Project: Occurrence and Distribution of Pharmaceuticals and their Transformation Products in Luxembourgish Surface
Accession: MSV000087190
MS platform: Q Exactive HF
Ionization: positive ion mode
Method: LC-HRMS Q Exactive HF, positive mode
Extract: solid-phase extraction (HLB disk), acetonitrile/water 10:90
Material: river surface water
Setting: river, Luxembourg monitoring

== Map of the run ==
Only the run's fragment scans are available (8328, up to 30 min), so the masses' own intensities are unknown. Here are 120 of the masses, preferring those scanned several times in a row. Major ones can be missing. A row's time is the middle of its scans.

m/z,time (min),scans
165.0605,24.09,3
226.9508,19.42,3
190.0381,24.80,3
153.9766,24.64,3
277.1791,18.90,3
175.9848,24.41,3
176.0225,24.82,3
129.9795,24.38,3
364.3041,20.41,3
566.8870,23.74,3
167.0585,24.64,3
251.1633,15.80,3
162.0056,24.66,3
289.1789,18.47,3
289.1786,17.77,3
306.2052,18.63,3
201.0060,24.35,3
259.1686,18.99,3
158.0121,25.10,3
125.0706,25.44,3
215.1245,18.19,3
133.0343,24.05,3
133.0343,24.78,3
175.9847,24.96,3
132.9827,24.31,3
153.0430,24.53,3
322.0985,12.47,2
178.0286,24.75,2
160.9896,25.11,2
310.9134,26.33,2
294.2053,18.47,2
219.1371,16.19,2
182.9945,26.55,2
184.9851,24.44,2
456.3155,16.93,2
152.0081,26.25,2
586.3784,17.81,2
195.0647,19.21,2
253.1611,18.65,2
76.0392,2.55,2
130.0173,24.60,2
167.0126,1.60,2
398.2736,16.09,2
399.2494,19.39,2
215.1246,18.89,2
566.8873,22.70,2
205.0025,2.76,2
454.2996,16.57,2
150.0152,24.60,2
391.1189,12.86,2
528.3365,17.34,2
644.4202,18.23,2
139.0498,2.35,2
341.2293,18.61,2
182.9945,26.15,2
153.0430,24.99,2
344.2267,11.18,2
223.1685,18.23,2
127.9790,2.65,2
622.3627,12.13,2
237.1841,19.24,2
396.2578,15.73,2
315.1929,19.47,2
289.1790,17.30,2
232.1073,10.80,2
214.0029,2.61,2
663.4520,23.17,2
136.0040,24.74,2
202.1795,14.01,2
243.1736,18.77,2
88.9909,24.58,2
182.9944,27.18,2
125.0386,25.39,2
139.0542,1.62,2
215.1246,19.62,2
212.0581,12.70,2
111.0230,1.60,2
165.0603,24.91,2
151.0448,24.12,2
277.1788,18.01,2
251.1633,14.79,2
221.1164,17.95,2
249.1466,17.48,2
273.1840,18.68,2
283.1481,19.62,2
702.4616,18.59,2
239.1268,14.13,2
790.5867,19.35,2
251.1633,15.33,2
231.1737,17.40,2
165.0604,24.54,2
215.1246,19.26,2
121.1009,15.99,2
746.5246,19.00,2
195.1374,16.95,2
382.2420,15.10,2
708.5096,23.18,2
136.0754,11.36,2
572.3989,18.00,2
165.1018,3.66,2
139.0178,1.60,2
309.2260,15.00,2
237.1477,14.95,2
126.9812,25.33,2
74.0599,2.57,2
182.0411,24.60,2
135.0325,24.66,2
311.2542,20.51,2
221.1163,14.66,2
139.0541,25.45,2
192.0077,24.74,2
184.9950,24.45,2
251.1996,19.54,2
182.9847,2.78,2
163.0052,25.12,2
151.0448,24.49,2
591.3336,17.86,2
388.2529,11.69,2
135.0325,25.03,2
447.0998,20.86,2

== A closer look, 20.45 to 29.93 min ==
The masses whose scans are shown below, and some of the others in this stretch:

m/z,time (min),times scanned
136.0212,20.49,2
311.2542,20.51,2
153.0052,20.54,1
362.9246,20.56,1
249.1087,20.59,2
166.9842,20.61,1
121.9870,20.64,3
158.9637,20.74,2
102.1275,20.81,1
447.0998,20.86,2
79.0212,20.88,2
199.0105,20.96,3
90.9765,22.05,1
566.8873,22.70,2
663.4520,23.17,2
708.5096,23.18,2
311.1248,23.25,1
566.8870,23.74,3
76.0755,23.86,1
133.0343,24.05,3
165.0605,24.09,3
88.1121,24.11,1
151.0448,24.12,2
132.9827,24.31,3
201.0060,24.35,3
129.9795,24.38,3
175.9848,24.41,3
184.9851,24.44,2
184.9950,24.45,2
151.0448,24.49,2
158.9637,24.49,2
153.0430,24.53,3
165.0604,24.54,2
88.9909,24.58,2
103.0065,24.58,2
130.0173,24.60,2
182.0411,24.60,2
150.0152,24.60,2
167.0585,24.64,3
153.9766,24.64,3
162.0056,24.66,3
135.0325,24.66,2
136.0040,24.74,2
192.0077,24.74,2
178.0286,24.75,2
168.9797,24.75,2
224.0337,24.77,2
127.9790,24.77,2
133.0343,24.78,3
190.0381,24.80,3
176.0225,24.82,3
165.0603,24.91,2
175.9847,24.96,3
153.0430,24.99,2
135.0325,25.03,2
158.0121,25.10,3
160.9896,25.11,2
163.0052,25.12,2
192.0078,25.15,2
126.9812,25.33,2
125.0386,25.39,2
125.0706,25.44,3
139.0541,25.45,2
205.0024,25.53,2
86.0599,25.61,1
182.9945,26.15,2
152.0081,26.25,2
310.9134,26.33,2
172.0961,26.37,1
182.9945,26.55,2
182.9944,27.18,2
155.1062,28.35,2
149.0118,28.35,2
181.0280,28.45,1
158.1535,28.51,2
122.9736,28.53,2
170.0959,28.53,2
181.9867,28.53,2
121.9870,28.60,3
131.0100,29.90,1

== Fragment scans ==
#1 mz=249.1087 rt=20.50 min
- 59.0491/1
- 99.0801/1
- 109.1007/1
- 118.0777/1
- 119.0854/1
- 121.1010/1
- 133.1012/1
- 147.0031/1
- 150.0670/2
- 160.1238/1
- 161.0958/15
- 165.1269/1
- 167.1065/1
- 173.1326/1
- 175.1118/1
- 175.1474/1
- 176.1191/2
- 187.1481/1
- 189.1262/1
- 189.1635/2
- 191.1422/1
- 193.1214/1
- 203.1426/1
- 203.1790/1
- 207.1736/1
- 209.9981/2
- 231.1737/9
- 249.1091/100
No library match. Formula: undetermined. Small ions: 133.1012 C10H13+, 121.1010 C9H13+, 119.0854 C9H11+, 59.0491 C3H7O+.

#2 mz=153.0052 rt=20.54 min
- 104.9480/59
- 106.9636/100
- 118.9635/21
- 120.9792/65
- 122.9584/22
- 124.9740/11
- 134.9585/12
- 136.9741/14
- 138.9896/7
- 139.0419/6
Reads as inorganic or metal-containing ion.

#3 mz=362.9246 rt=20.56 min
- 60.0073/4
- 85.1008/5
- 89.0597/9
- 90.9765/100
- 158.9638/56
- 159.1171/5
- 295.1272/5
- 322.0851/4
Reads as salt cluster ion.

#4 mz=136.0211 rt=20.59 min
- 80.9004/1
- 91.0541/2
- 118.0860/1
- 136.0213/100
Best ion formula, uncertain: C7H6NS+.

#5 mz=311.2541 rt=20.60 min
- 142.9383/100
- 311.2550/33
Best ion formula, uncertain: C17H36NaO3+. This ion alone may not settle the call. Much of the strong signal is not assigned to this ion.

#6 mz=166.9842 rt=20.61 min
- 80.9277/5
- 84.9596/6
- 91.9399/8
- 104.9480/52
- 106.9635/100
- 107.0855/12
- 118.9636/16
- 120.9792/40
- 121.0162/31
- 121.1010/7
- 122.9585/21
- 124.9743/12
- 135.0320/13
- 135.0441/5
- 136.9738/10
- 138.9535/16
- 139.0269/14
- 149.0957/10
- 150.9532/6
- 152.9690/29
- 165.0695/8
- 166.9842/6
Reads as inorganic or metal-containing ion.

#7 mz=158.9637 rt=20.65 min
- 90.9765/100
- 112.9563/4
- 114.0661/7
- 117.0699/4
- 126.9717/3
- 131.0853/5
Reads as salt cluster ion.

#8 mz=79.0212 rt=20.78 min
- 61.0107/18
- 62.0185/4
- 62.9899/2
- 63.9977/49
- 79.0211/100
[M+H]+ of C2H6OS, probably Dimethyl sulfoxide, C[S+](C)[O-]. This scan alone may not settle the call.
Candidates for C2H6OS [M+H]+, with the chance of each:
0.84 Dimethyl sulfoxide, C[S+](C)[O-]
0.16 something else

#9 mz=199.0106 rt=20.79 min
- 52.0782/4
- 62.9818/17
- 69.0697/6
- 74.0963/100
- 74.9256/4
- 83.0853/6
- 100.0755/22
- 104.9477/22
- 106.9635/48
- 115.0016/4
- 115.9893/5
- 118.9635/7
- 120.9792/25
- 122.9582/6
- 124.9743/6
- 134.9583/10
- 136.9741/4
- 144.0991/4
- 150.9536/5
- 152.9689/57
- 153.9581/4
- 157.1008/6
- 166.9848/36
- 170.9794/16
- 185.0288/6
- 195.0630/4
Reads as inorganic or metal-containing ion.

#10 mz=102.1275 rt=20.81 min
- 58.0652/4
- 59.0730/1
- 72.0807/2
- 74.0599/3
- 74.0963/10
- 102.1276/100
[M+H]+ of C6H15N, probably Triethylamine, CCN(CC)CC. Class: Organonitrogen compounds.
Candidates for C6H15N [M+H]+, with the chance of each:
0.76 Triethylamine, CCN(CC)CC
0.24 something else

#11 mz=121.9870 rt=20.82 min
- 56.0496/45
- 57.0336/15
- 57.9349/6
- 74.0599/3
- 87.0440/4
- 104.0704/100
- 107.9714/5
Reads as inorganic or metal-containing ion. This scan alone may not settle the call.

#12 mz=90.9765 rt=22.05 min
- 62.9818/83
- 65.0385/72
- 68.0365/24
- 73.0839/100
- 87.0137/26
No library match. Formula: undetermined. Losses from the precursor: CO to 62.9818.

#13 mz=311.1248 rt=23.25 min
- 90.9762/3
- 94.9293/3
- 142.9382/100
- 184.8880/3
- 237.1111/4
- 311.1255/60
Best ion formula, uncertain: C17H20NaO4+. This ion alone may not settle the call. Much of the strong signal is not assigned to this ion.

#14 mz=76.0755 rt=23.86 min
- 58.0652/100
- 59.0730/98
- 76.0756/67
[M+H]+ of C3H9NO; best candidate, uncertain: Trimethylamine N-oxide, C[N+](C)(C)[O-].
Candidates for C3H9NO [M+H]+, with the chance of each:
0.51 Trimethylamine N-oxide, C[N+](C)(C)[O-]
0.05 N-methylethanamine oxide, CC[NH+](C)[O-]
0.04 1-Amino-2-propanol, CC(O)CN
0.40 something else

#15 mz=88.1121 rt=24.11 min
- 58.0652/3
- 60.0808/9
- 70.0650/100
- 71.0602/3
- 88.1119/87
Ion formula C5H14N+; adduct and structure open.

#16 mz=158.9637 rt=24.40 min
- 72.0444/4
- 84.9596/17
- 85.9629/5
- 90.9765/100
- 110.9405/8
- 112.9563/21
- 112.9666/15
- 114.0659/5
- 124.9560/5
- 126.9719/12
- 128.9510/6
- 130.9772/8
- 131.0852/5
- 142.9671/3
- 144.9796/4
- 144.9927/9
Reads as salt cluster ion.

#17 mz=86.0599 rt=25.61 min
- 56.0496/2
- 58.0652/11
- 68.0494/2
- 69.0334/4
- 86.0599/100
Ion C4H8NO+, likely [M+H]+ of C4H7NO; structure open.

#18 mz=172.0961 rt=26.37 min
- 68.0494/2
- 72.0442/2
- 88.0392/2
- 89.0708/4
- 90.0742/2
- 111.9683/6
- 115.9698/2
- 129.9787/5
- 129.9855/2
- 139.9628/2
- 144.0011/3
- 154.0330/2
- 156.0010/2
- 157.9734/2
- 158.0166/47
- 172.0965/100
Best ion formula, uncertain: C8H14NO3+. May be an in-source fragment.

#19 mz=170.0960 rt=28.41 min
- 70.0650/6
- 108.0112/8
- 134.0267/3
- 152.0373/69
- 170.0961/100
Likely calcium adduct ion: CaC6H16N3+.

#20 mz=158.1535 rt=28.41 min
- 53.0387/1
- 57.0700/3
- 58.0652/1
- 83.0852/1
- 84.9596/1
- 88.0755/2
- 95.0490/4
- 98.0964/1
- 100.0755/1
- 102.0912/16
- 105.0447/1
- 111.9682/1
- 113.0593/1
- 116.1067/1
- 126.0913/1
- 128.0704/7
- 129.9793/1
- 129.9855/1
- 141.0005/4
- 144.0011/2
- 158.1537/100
Best ion formula, uncertain: C9H20NO+. The call may need more than this one scan.

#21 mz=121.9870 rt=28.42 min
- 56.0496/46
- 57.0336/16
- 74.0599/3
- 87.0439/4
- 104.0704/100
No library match. Formula: undetermined.

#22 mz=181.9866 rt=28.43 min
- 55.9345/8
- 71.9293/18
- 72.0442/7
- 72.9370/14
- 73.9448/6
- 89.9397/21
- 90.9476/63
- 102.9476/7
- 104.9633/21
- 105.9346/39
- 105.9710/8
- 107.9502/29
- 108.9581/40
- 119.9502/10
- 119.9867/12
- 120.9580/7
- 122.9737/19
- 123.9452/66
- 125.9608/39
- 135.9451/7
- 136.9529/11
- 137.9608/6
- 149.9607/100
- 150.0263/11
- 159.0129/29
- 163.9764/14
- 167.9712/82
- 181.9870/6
Reads as inorganic or metal-containing ion.

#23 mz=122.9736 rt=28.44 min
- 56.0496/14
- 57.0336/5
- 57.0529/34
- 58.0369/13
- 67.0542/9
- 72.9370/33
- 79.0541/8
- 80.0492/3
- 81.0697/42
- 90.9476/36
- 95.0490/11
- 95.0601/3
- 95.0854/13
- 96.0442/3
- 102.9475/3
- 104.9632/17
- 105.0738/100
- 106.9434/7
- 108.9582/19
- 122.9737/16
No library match. Formula: undetermined. Losses from the precursor: H2O to 104.9632, CH4O to 90.9476.

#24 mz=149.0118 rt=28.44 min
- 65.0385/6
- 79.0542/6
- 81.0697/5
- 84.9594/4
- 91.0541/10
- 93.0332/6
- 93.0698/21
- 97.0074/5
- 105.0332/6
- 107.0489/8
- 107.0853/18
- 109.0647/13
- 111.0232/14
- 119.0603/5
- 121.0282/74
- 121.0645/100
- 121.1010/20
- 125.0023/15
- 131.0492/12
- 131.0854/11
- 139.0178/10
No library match. Formula: undetermined.

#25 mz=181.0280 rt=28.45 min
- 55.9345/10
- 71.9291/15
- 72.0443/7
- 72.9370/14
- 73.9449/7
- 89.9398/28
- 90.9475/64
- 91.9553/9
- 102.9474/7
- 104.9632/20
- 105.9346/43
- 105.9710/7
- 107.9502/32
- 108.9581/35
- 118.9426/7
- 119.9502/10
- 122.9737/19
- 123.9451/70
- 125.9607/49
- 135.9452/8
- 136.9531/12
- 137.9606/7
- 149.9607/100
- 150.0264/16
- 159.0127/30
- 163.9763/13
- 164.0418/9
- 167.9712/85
Reads as inorganic or metal-containing ion.

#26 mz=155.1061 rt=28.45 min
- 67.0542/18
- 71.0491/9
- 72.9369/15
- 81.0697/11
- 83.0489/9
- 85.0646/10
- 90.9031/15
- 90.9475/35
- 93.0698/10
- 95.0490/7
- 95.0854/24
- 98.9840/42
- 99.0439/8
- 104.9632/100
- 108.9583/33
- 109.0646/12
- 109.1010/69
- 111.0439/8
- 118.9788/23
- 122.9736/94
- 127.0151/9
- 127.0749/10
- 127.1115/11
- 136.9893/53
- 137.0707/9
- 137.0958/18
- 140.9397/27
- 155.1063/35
Ion C9H15O2+, likely [M+H]+ of C9H14O2; structure open. Much of the strong signal is not assigned to this ion.

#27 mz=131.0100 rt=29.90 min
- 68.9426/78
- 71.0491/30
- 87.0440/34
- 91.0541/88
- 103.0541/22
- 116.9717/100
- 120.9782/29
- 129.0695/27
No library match. Formula: undetermined.

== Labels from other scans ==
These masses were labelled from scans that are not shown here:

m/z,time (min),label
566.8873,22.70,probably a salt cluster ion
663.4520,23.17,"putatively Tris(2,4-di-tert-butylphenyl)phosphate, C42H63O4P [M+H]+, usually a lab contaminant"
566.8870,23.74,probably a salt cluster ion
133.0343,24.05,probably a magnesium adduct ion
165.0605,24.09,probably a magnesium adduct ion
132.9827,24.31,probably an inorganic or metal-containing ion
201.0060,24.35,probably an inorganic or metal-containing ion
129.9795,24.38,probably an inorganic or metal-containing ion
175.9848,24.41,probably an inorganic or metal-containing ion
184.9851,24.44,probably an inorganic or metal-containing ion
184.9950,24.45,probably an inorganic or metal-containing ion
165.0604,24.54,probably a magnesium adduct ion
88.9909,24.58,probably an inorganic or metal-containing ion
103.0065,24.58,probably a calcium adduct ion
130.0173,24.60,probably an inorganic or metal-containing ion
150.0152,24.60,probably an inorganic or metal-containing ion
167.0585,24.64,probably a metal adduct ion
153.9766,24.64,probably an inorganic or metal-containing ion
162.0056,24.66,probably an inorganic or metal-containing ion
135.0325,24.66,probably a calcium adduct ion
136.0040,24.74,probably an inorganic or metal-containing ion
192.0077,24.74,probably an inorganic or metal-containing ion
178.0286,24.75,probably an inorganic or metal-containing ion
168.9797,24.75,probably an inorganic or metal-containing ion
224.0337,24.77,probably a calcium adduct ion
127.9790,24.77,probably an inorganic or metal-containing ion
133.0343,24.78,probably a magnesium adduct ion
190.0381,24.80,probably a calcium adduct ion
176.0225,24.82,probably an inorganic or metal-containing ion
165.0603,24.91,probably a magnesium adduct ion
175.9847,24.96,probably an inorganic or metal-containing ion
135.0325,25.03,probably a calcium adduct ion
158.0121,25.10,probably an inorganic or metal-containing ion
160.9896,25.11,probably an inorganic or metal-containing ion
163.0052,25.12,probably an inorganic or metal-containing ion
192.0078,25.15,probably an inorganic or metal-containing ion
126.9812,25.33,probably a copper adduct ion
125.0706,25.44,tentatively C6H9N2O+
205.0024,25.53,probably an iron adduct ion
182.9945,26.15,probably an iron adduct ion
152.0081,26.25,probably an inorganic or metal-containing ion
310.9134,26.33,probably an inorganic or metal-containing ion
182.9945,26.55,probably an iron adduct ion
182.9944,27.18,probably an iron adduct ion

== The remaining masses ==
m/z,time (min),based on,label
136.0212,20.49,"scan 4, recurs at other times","tentatively C7H6NS+ (perhaps background, or a peak's tail)"
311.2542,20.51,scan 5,tentatively C17H36NaO3+ (the spectrum may be mixed)
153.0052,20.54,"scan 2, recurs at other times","probably an inorganic or metal-containing ion (perhaps background, or a peak's tail)"
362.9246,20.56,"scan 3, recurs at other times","probably a salt cluster ion (perhaps background, or a peak's tail)"
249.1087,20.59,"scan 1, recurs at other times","not assigned (perhaps background, or a peak's tail)"
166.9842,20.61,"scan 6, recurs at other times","probably an inorganic or metal-containing ion (perhaps background, or a peak's tail)"
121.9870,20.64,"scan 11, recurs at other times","probably an inorganic or metal-containing ion (perhaps background, or a peak's tail)"
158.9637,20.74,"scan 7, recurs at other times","probably a salt cluster ion (perhaps background, or a peak's tail)"
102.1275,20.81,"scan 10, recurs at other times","likely Triethylamine, C6H15N [M+H]+, usually a lab contaminant (perhaps background, or a peak's tail)"
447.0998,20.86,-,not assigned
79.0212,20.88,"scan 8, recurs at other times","likely Dimethyl sulfoxide, C2H6OS [M+H]+, usually a lab contaminant (perhaps background, or a peak's tail)"
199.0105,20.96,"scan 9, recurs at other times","probably an inorganic or metal-containing ion (perhaps background, or a peak's tail)"
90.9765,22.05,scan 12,not assigned
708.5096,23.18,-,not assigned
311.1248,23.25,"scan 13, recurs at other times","tentatively C17H20NaO4+ (the spectrum may be mixed) (perhaps background, or a peak's tail)"
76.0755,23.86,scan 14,"tentatively Trimethylamine N-oxide, C3H9NO [M+H]+"
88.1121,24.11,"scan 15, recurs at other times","probably C5H14N+ (perhaps background, or a peak's tail)"
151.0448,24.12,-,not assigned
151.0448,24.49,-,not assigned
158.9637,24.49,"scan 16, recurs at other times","probably a salt cluster ion (perhaps background, or a peak's tail)"
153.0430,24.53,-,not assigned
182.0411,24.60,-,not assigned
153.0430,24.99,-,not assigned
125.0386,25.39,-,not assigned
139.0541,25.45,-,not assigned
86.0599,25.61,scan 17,probably C4H7NO [M+H]+
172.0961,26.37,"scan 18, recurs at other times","tentatively C8H14NO3+ (perhaps background, or a peak's tail)"
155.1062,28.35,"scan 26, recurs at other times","probably C9H14O2 [M+H]+ (the spectrum may be mixed) (perhaps background, or a peak's tail)"
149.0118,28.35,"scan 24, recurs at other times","not assigned (perhaps background, or a peak's tail)"
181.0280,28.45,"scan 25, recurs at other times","probably an inorganic or metal-containing ion (perhaps background, or a peak's tail)"
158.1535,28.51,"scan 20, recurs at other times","tentatively C9H20NO+ (perhaps background, or a peak's tail)"
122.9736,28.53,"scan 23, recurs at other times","not assigned (perhaps background, or a peak's tail)"
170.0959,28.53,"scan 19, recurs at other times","probably a calcium adduct ion (perhaps background, or a peak's tail)"
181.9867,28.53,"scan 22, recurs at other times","probably an inorganic or metal-containing ion (perhaps background, or a peak's tail)"
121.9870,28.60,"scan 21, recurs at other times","not assigned (perhaps background, or a peak's tail)"
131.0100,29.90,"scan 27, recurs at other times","not assigned (perhaps background, or a peak's tail)"